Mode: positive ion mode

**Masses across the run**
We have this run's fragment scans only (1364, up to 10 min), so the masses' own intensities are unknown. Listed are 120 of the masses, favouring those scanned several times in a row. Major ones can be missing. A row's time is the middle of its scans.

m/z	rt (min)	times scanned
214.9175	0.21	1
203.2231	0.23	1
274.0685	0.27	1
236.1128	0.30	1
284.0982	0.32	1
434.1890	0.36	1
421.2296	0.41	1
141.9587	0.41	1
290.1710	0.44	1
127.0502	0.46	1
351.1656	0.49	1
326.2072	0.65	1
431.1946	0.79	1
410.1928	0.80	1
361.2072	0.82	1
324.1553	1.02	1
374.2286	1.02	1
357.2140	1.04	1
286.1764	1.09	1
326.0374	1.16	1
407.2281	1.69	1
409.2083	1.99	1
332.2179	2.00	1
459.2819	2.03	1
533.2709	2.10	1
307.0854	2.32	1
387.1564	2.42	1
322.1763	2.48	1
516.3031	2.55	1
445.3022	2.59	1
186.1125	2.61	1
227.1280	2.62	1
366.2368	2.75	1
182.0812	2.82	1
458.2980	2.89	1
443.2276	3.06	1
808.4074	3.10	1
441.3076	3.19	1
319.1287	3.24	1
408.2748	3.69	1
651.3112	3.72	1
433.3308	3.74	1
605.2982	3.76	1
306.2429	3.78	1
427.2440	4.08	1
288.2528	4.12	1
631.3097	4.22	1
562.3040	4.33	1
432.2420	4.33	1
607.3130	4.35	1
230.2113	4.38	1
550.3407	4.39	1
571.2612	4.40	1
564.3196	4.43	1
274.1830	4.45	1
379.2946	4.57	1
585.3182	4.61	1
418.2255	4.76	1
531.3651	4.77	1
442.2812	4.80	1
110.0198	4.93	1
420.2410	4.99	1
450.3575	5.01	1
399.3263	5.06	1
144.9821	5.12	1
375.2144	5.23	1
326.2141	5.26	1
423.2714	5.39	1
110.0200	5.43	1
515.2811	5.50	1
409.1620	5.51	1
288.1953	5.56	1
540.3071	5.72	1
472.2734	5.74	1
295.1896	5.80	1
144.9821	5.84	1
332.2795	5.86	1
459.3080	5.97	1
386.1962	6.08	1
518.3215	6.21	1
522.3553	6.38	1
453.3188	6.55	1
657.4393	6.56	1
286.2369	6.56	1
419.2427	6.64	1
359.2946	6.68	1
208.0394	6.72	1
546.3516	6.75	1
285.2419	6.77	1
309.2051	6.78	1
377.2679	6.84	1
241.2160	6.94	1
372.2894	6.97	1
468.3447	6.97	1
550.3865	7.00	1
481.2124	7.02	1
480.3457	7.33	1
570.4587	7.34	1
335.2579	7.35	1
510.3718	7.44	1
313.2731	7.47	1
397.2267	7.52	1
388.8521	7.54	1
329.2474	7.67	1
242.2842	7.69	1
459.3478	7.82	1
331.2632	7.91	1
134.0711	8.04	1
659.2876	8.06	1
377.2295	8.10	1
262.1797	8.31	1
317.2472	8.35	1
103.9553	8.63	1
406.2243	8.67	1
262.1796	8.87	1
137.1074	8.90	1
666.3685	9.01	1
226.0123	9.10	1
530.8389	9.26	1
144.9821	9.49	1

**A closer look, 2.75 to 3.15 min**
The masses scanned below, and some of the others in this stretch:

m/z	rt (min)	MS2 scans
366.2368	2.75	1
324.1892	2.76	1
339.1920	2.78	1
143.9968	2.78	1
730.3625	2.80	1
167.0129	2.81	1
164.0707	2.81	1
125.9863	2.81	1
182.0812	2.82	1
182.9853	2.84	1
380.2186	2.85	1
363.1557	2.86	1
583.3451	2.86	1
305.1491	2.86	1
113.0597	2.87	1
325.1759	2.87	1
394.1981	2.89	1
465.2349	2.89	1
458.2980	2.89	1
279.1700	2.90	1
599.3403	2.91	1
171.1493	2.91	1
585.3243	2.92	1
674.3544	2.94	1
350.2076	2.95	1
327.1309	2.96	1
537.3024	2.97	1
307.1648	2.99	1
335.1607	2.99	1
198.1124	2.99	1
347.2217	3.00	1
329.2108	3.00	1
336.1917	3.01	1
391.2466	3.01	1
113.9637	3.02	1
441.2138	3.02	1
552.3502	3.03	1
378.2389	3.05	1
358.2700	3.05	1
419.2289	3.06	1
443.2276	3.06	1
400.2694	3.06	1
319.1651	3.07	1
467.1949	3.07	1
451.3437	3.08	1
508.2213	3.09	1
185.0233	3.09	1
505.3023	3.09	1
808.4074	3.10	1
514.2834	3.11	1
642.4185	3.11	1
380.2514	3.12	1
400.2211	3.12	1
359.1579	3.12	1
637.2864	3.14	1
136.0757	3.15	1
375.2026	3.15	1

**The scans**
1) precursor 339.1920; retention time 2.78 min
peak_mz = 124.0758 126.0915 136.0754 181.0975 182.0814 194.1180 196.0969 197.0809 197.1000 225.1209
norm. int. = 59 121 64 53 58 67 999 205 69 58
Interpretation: Low-mass fragments fit 126.0915 C7H12NO+, 124.0758 C7H10NO+. Ranked ion formulas (unconfirmed): C17H27N2O5+, score 0.20. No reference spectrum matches.

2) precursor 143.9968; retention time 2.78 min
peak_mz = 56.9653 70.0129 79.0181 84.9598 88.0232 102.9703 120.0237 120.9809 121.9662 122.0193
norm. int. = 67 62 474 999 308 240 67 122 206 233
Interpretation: Reads as inorganic or metal-containing ion. A better scan would help confirm this. Estimated probability 0.78.

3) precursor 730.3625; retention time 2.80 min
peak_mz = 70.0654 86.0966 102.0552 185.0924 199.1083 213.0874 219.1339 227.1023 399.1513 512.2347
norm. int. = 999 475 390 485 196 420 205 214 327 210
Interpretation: Low-mass fragments fit 102.0552 C4H8NO2+, 86.0966 C5H12N+, 70.0654 C4H8N+. Often a marker: 86.0966 (leucine or isoleucine immonium), 70.0654 (proline immonium); isomers are possible. No confident formula. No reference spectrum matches.

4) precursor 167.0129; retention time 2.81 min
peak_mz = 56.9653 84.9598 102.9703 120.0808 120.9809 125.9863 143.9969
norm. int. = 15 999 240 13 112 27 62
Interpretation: Reads as inorganic or metal-containing ion. Estimated probability 0.80.

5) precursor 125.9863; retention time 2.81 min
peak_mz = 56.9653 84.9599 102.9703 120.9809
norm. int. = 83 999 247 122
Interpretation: Probably not a sample metabolite as such: calcium adduct ion, CaC3H4NO2+. Estimated probability 0.65.

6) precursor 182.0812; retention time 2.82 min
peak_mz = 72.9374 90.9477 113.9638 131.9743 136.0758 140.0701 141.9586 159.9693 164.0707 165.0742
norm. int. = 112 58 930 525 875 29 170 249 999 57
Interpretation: Tentative composition C9H12NO3+. Much of the strong signal is not assigned to this ion.

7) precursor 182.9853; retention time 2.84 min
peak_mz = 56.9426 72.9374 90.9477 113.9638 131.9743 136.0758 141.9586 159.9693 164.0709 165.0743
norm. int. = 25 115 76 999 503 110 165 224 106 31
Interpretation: Reads as inorganic or metal-containing ion. Estimated probability 0.80.

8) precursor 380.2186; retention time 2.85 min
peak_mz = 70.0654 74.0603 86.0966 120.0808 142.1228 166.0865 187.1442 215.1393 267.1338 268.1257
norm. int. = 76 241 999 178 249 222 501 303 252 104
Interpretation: [M+H]+ of C19H29N3O5; a weak lead is Ile-Thr-Phe, CCC(C)C(N)C(=O)NC(C(=O)NC(Cc1ccccc1)C(=O)O)C(C)O or something close to it. Estimated probability 0.57. Class: Polypeptides.
Assigned peaks:
- 267.1338 = C13H19N2O4+
- 215.1393 = C10H19N2O3+
- 187.1442 = C9H19N2O2+
- 166.0865 = C9H12NO2+
- 142.1228 = C8H16NO+
- 120.0808 = C8H10N+
- 86.0966 = C5H12N+
- 74.0603 = C3H8NO+
- 70.0654 = C4H8N+

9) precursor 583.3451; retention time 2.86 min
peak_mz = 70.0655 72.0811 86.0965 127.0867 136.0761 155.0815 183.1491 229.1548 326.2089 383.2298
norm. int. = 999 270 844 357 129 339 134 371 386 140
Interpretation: Low-mass fragments fit 155.0815 C7H11N2O2+, 136.0761 C8H10NO+, 127.0867 C6H11N2O+, 86.0965 C5H12N+, 72.0811 C4H10N+, 70.0655 C4H8N+. Often a marker: 86.0965 (leucine or isoleucine immonium), 70.0655 (proline immonium); isomers are possible. Ranked ion formulas (unconfirmed): C27H47N6O8+, score 0.29. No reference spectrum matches.

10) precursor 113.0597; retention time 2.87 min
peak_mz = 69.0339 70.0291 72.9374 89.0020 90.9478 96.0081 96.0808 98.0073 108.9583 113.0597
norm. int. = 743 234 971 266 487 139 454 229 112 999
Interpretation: Low-mass fragments fit 70.0291 C3H4NO+, 69.0339 C4H5O+. No confident formula. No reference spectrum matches.

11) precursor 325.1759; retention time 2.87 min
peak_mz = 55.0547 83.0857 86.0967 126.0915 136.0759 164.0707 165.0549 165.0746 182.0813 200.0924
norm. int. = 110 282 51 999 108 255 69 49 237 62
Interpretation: Tentative composition C16H25N2O5+. Estimated probability 0.58.
Assigned peaks:
- 200.0924 = C9H14NO4+
- 182.0813 = C9H12NO3+
- 165.0549 = C9H9O3+
- 164.0707 = C9H10NO2+
- 136.0759 = C8H10NO+
- 126.0915 = C7H12NO+
- 86.0967 = C5H12N+
- 83.0857 = C6H11+
- 55.0547 = C4H7+

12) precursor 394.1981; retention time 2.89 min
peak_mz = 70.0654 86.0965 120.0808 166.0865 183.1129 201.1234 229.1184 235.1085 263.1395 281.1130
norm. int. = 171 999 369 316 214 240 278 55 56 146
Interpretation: Likely formula C19H27N3O6 ([M+H]+, ion C19H28N3O6+). Estimated probability 1.00.
Assigned peaks:
- 281.1130 = C13H17N2O5+
- 263.1395 = C14H19N2O3+
- 235.1085 = C12H15N2O3+
- 229.1184 = C10H17N2O4+
- 201.1234 = C9H17N2O3+
- 183.1129 = C9H15N2O2+
- 166.0865 = C9H12NO2+
- 120.0808 = C8H10N+
- 86.0965 = C5H12N+
- 70.0654 = C4H8N+

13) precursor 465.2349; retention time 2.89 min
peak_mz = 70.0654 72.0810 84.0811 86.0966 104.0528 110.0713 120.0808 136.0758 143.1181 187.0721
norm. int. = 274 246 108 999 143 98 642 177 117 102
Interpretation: Likely formula C22H32N4O7 ([M+H]+, ion C22H33N4O7+). Estimated probability 0.94. Class: Polypeptides.
Structure candidates for C22H32N4O7 [M+H]+, most likely first:
- 0.16 CC(C)CC(NC(=O)CN)C(=O)NC(Cc1ccccc1)C(=O)NC(CCC(=O)O)C(=O)O (in silico)
- 0.04 CCC(C)C(NC(=O)CN)C(=O)NC(Cc1ccccc1)C(=O)NC(CCC(=O)O)C(=O)O (in silico)
- 0.80 something else
Assigned peaks:
- 187.0721 = C7H11N2O4+
- 143.1181 = C7H15N2O+
- 136.0758 = C8H10NO+
- 120.0808 = C8H10N+
- 110.0713 = C5H8N3+
- 86.0966 = C5H12N+
- 84.0811 = C5H10N+
- 72.0810 = C4H10N+
- 70.0654 = C4H8N+

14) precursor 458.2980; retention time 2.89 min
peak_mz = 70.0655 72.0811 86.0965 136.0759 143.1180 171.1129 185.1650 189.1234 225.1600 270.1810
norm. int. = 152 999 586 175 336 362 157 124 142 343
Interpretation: Likely formula C21H39N5O6 ([M+H]+, ion C21H40N5O6+). Estimated probability 0.97. Class: Polypeptides.
Assigned peaks:
- 270.1810 = C13H24N3O3+
- 225.1600 = C12H21N2O2+
- 189.1234 = C8H17N2O3+
- 185.1650 = C10H21N2O+
- 171.1129 = C8H15N2O2+
- 143.1180 = C7H15N2O+
- 136.0759 = C8H10NO+
- 86.0965 = C5H12N+
- 72.0811 = C4H10N+
- 70.0655 = C4H8N+

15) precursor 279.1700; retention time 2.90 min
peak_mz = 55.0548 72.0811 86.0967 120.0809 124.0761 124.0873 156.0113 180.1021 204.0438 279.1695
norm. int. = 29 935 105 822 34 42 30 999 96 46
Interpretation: [M+H]+ of C15H22N2O3; a weak lead is COC(=O)C(Cc1ccccc1)NC(=O)C(N)C(C)C or something close to it. Estimated probability 0.59. Class: Carboxylic acids and derivatives.
Assigned peaks:
- 279.1695 = precursor
- 180.1021 = C10H14NO2+
- 120.0809 = C8H10N+
- 86.0967 = C5H12N+
- 72.0811 = C4H10N+

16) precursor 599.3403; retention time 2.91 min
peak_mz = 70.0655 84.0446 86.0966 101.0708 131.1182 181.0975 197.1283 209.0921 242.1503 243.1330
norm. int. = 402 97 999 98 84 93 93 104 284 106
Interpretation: Tentative composition C27H47N6O9+. Estimated probability 0.53.
Assigned peaks:
- 242.1503 = C11H20N3O3+
- 209.0921 = C10H13N2O3+
- 197.1283 = C10H17N2O2+
- 181.0975 = C9H13N2O2+
- 131.1182 = C6H15N2O+
- 101.0708 = C4H9N2O+
- 86.0966 = C5H12N+
- 84.0446 = C4H6NO+
- 70.0655 = C4H8N+

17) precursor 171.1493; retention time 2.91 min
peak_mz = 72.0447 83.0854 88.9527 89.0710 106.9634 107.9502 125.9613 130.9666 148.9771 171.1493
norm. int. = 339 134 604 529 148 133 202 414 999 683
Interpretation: Tentative composition C9H19N2O+. Much of the strong signal is not assigned to this ion.

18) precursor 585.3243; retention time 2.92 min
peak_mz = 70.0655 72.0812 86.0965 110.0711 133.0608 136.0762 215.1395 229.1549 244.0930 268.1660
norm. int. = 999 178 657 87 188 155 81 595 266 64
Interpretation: Likely formula C26H44N6O9 ([M+H]+, ion C26H45N6O9+). Estimated probability 0.94. Class: Polypeptides.
Assigned peaks:
- 268.1660 = C13H22N3O3+
- 244.0930 = C9H14N3O5+
- 229.1549 = C11H21N2O3+
- 215.1395 = C10H19N2O3+
- 136.0762 = C8H10NO+
- 133.0608 = C4H9N2O3+
- 110.0711 = C5H8N3+
- 86.0965 = C5H12N+
- 72.0812 = C4H10N+
- 70.0655 = C4H8N+

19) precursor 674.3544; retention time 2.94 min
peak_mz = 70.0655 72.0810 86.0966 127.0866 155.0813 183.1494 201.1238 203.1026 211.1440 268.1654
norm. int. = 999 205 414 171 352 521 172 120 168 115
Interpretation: Low-mass fragments fit 127.0866 C6H11N2O+, 86.0966 C5H12N+, 72.0810 C4H10N+, 70.0655 C4H8N+. Often a marker: 86.0966 (leucine or isoleucine immonium), 70.0655 (proline immonium); isomers are possible. No confident formula. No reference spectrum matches.

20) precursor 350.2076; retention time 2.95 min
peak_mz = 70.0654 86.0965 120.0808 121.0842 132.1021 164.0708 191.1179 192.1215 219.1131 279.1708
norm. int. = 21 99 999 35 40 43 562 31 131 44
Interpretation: Likely formula C18H27N3O4 ([M+H]+, ion C18H28N3O4+). Estimated probability 0.98.
Structure candidates for C18H27N3O4 [M+H]+, most likely first:
- 0.16 Ala-Phe-Leu, CC(C)CC(NC(=O)C(Cc1ccccc1)NC(=O)C(C)N)C(=O)O
- 0.12 Ala-Phe-Ile, CCC(C)C(NC(=O)C(Cc1ccccc1)NC(=O)C(C)N)C(=O)O
- 0.72 something else
Assigned peaks:
- 279.1708 = C15H23N2O3+
- 219.1131 = C12H15N2O2+
- 191.1179 = C11H15N2O+
- 164.0708 = C9H10NO2+
- 132.1021 = C6H14NO2+
- 120.0808 = C8H10N+
- 86.0965 = C5H12N+

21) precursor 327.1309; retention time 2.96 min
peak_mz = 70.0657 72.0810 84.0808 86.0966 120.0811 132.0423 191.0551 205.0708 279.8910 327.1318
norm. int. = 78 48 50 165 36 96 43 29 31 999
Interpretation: Tentative composition C16H20N2NaO4+. Estimated probability 0.65.
Assigned peaks:
- 327.1318 = precursor
- 205.0708 = C9H12NNaO3+•
- 191.0551 = C8H10NNaO3+•
- 132.0423 = C6H7NNaO+
- 120.0811 = C8H10N+
- 86.0966 = C5H12N+
- 84.0808 = C5H10N+
- 72.0810 = C4H10N+
- 70.0657 = C4H8N+

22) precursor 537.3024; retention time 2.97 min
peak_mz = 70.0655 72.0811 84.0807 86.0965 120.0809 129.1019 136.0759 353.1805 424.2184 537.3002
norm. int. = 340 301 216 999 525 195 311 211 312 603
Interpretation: Tentative composition C23H42N6NaO7+. The call may need more than this one scan. Estimated probability 0.56.
Assigned peaks:
- 537.3002 = precursor
- 353.1805 = C14H26N4NaO5+
- 136.0759 = C8H10NO+
- 129.1019 = C6H13N2O+
- 120.0809 = C8H10N+
- 86.0965 = C5H12N+
- 84.0807 = C5H10N+
- 72.0811 = C4H10N+
- 70.0655 = C4H8N+

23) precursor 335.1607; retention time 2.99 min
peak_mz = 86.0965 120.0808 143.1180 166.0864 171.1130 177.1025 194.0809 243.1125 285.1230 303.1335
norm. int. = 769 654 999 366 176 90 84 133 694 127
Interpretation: Tentative composition C17H23N2O5+. A better scan would help confirm this. Estimated probability 0.69.
Assigned peaks:
- 303.1335 = C16H19N2O4+
- 285.1230 = C16H17N2O3+
- 243.1125 = C14H15N2O2+
- 194.0809 = C10H12NO3+
- 177.1025 = C10H13N2O+
- 171.1130 = C8H15N2O2+
- 166.0864 = C9H12NO2+
- 143.1180 = C7H15N2O+
- 120.0808 = C8H10N+
- 86.0965 = C5H12N+

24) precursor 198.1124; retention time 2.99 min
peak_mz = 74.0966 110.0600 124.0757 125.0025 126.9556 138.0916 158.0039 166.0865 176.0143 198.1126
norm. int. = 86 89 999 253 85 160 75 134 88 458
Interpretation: Tentative composition C10H16NO3+. Estimated probability 0.63.
Assigned peaks:
- 198.1126 = precursor
- 166.0865 = C9H12NO2+
- 138.0916 = C8H12NO+
- 124.0757 = C7H10NO+
- 110.0600 = C6H8NO+
- 74.0966 = C4H12N+

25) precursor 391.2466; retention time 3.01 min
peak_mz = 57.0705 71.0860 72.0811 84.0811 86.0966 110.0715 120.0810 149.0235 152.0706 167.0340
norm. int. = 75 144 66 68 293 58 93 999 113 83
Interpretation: Low-mass fragments fit 152.0706 C8H10NO2+, 120.0810 C8H10N+, 110.0715 C5H8N3+, 86.0966 C5H12N+, 84.0811 C5H10N+, 72.0811 C4H10N+, 71.0860 C5H11+, 57.0705 C4H9+. Often a marker: 86.0966 (leucine or isoleucine immonium); isomers are possible. No confident formula. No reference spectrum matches.

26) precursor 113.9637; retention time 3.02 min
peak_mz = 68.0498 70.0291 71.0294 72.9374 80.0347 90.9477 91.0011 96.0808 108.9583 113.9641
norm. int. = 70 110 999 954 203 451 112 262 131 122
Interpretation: Probably not a sample metabolite as such: iron adduct ion, FeC2H4NO+. A better scan would help confirm this. Estimated probability 0.95.

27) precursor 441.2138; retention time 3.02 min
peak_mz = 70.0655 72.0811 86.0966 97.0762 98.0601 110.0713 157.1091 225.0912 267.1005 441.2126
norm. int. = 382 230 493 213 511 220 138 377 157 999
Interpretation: Likely formula C23H28N4O5 ([M+H]+, ion C23H29N4O5+). Estimated probability 0.74.
Structure candidates for C23H28N4O5 [M+H]+, most likely first:
- 0.13 N=C(N)NCCCCNC(=O)C1c2cc(CCC(=O)O)ccc2OC1c1ccc(O)cc1 (in silico)
- 0.03 N=C(N)NCCCCNC(=O)C1C(c2ccc(O)cc2)C(C(=O)O)C1c1ccc(O)cc1 (in silico)
- 0.84 something else
Assigned peaks:
- 441.2126 = precursor
- 267.1005 = C15H13N3O2+•
- 225.0912 = C15H13O2+
- 157.1091 = C6H13N4O+
- 110.0713 = C5H8N3+
- 98.0601 = C5H8NO+
- 97.0762 = C5H9N2+
- 86.0966 = C5H12N+
- 72.0811 = C4H10N+
- 70.0655 = C4H8N+

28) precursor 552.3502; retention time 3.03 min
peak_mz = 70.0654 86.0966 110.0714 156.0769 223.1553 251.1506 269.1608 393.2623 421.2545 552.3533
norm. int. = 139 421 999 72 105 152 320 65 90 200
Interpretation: Tentative composition C26H46N7O6+. Estimated probability 0.69.
Assigned peaks:
- 552.3533 = precursor
- 421.2545 = C20H33N6O4+
- 269.1608 = C12H21N4O3+
- 251.1506 = C12H19N4O2+
- 223.1553 = C11H19N4O+
- 156.0769 = C6H10N3O2+
- 110.0714 = C5H8N3+
- 86.0966 = C5H12N+
- 70.0654 = C4H8N+

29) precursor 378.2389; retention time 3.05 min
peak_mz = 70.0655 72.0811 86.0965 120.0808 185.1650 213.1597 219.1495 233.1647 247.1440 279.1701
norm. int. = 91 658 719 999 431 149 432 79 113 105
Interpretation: Likely formula C20H31N3O4 ([M+H]+, ion C20H32N3O4+). Estimated probability 0.98. Class: Polypeptides.
Structure candidates for C20H31N3O4 [M+H]+, most likely first:
- 0.19 Val-Leu-Phe, CC(C)CC(NC(=O)C(N)C(C)C)C(=O)NC(Cc1ccccc1)C(=O)O
- 0.08 Val-Ile-Phe, CCC(C)C(NC(=O)C(N)C(C)C)C(=O)NC(Cc1ccccc1)C(=O)O
- 0.73 something else
Assigned peaks:
- 279.1701 = C15H23N2O3+
- 247.1440 = C14H19N2O2+
- 233.1647 = C14H21N2O+
- 219.1495 = C13H19N2O+
- 213.1597 = C11H21N2O2+
- 185.1650 = C10H21N2O+
- 120.0808 = C8H10N+
- 86.0965 = C5H12N+
- 72.0811 = C4H10N+
- 70.0655 = C4H8N+

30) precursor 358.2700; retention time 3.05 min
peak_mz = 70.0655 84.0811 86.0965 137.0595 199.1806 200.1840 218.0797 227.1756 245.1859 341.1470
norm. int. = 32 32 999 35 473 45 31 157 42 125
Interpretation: Likely formula C18H35N3O4 ([M+H]+, ion C18H36N3O4+). Estimated probability 0.98.
Structure candidates for C18H35N3O4 [M+H]+, most likely first:
- 0.15 Leu-leu-leu, CC(C)CC(N)C(=O)NC(CC(C)C)C(=O)NC(CC(C)C)C(=O)O
- 0.04 Ile-Ile-Ile, CCC(C)C(N)C(=O)NC(C(=O)NC(C(=O)O)C(C)CC)C(C)CC
- 0.81 something else
Assigned peaks:
- 245.1859 = C12H25N2O3+
- 227.1756 = C12H23N2O2+
- 199.1806 = C11H23N2O+
- 86.0965 = C5H12N+

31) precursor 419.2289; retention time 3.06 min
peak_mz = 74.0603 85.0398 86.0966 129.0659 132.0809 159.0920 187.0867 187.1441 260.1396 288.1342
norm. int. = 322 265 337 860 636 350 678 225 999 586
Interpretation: [M+H]+ of C21H30N4O5; a weak lead is CCC(C)C(NC(=O)C(Cc1c[nH]c2ccccc12)NC(=O)C(N)C(C)O)C(=O)O or something close to it. Estimated probability 0.52. Class: Polypeptides.
Assigned peaks:
- 288.1342 = C15H18N3O3+
- 260.1396 = C14H18N3O2+
- 187.1441 = C9H19N2O2+
- 187.0867 = C11H11N2O+
- 159.0920 = C10H11N2+
- 132.0809 = C9H10N+
- 129.0659 = C5H9N2O2+
- 86.0966 = C5H12N+
- 85.0398 = C3H5N2O+
- 74.0603 = C3H8NO+

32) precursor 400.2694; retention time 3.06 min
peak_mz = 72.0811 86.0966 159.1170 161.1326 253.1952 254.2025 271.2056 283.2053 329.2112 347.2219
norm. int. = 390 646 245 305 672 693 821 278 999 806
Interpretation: Tentative composition C21H38NO6+. Estimated probability 0.88. Class: Steroids and steroid derivatives.
Assigned peaks:
- 347.2219 = C21H31O4+
- 329.2112 = C21H29O3+
- 283.2053 = C20H27O+
- 271.2056 = C19H27O+
- 254.2025 = C19H26+•
- 253.1952 = C19H25+
- 161.1326 = C12H17+
- 159.1170 = C12H15+

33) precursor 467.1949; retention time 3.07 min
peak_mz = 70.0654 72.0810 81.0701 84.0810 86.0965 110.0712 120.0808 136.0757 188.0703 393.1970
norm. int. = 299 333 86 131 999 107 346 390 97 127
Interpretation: Low-mass fragments fit 136.0757 C8H10NO+, 120.0808 C8H10N+, 110.0712 C5H8N3+, 86.0965 C5H12N+, 84.0810 C5H10N+, 81.0701 C6H9+, 72.0810 C4H10N+, 70.0654 C4H8N+. Often a marker: 136.0757 (tyrosine immonium), 120.0808 (phenylalanine immonium), 86.0965 (leucine or isoleucine immonium); isomers are possible. No confident formula. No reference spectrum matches.

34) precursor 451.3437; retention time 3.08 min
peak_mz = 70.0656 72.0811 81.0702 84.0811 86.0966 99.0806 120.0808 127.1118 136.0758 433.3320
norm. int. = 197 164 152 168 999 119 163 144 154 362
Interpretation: Ranked ion formulas (unconfirmed): C28H43N4O+, score 0.51. If right, neutral C28H42N4O, [M+H]+. Assuming C28H43N4O+: assigned ions: 433.3320 C28H41N4+, 136.0758 C8H10NO+, 127.1118 C8H15O+, 120.0808 C8H10N+, 99.0806 C6H11O+, 86.0966 C5H12N+, 84.0811 C5H10N+, 81.0702 C6H9+, 72.0811 C4H10N+, 70.0656 C4H8N+. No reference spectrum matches.

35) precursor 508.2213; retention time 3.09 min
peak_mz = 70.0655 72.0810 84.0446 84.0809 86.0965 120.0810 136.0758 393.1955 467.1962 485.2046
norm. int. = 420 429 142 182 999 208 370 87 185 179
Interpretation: Low-mass fragments fit 136.0758 C8H10NO+, 120.0810 C8H10N+, 86.0965 C5H12N+, 84.0809 C5H10N+, 84.0446 C4H6NO+, 72.0810 C4H10N+, 70.0655 C4H8N+. Often a marker: 136.0758 (tyrosine immonium), 120.0810 (phenylalanine immonium), 86.0965 (leucine or isoleucine immonium); isomers are possible. No confident formula. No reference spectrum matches.

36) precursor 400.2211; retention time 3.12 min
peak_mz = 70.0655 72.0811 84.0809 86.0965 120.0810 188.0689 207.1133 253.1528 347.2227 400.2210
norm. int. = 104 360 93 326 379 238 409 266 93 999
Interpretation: Appears at about the same time as scan 29, and the two masses fit one molecule, C20H31N3O4, as [M+H]+ there and [M+Na]+ here. [M+Na]+ of C20H31N3O4; a weak lead is Ile-Val-Phe, CCC(C)C(N)C(=O)NC(C(=O)NC(Cc1ccccc1)C(=O)O)C(C)C or something close to it. Estimated probability 0.51. Class: Polypeptides.
Assigned peaks:
- 400.2210 = precursor
- 253.1528 = C11H22N2NaO3+
- 207.1133 = C11H15N2O2+
- 188.0689 = C9H11NNaO2+
- 120.0810 = C8H10N+
- 86.0965 = C5H12N+
- 84.0809 = C5H10N+
- 72.0811 = C4H10N+
- 70.0655 = C4H8N+

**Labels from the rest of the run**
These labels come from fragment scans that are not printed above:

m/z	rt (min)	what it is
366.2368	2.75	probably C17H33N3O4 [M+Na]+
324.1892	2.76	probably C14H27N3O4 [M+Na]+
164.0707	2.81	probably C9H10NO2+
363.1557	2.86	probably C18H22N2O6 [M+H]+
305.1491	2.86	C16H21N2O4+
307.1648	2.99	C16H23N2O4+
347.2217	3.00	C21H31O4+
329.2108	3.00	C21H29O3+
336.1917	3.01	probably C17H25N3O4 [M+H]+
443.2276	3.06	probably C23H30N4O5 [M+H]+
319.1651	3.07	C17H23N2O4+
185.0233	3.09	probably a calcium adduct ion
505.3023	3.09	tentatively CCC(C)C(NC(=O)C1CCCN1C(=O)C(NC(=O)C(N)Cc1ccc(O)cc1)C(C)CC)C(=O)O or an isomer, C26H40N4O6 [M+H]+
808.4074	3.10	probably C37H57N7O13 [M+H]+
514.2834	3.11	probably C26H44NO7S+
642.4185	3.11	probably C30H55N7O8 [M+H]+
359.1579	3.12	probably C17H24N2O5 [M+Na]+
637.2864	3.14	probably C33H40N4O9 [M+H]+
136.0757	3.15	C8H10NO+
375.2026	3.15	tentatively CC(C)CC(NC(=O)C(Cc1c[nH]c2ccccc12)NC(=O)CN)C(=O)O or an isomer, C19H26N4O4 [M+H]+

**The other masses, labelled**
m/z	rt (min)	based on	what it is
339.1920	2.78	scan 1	unknown
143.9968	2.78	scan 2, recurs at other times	probably an inorganic or metal-containing ion (perhaps background, or a peak's tail)
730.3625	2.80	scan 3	unknown
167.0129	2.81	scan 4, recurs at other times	probably an inorganic or metal-containing ion (perhaps background, or a peak's tail)
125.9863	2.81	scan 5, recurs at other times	probably a calcium adduct ion (perhaps background, or a peak's tail)
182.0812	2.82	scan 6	tentatively C9H12NO3+ (the spectrum may be mixed)
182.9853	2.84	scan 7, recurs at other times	probably an inorganic or metal-containing ion (perhaps background, or a peak's tail)
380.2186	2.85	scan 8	tentatively Ile-Thr-Phe or an isomer, C19H29N3O5 [M+H]+
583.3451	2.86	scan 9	unknown
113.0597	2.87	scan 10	unknown
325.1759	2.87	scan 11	tentatively C16H25N2O5+
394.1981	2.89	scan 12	probably C19H27N3O6 [M+H]+
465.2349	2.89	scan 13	probably C22H32N4O7 [M+H]+
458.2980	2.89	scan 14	probably C21H39N5O6 [M+H]+
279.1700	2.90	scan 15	tentatively COC(=O)C(Cc1ccccc1)NC(=O)C(N)C(C)C or an isomer, C15H22N2O3 [M+H]+
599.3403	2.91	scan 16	tentatively C27H47N6O9+
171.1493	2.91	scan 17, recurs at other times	tentatively C9H19N2O+ (the spectrum may be mixed) (perhaps background, or a peak's tail)
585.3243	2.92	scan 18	probably C26H44N6O9 [M+H]+
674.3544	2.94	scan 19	unknown
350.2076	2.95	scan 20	probably C18H27N3O4 [M+H]+
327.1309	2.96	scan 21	tentatively C16H20N2NaO4+
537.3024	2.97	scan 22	tentatively C23H42N6NaO7+
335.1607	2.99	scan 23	tentatively C17H23N2O5+
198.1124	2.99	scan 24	tentatively C10H16NO3+
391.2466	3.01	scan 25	unknown
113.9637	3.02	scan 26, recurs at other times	probably an iron adduct ion (perhaps background, or a peak's tail)
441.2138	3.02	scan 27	probably C23H28N4O5 [M+H]+
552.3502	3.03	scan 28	tentatively C26H46N7O6+
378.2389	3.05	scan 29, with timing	probably [M+H]+ of the molecule that gives 400.2211 (tentatively Ile-Val-Phe or an isomer)
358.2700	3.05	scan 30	probably C18H35N3O4 [M+H]+
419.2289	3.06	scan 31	tentatively CCC(C)C(NC(=O)C(Cc1c[nH]c2ccccc12)NC(=O)C(N)C(C)O)C(=O)O or an isomer, C21H30N4O5 [M+H]+
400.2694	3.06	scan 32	tentatively C21H38NO6+
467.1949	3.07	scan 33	unknown
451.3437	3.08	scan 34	unknown
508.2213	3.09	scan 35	unknown
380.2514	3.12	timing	probably [M+Na]+ of the molecule that gives 358.2700 (C18H35N3O4)
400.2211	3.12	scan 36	tentatively Ile-Val-Phe or an isomer, C20H31N3O4 [M+Na]+

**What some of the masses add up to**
- At 3.05 min, 2 masses probably come from one molecule, C18H35N3O4: 358.2700 [M+H]+ and 380.2514 [M+Na]+.
- At 3.12 min, 2 masses probably come from one molecule, tentatively Ile-Val-Phe or an isomer (C20H31N3O4): 400.2211 [M+Na]+ and 378.2389 [M+H]+.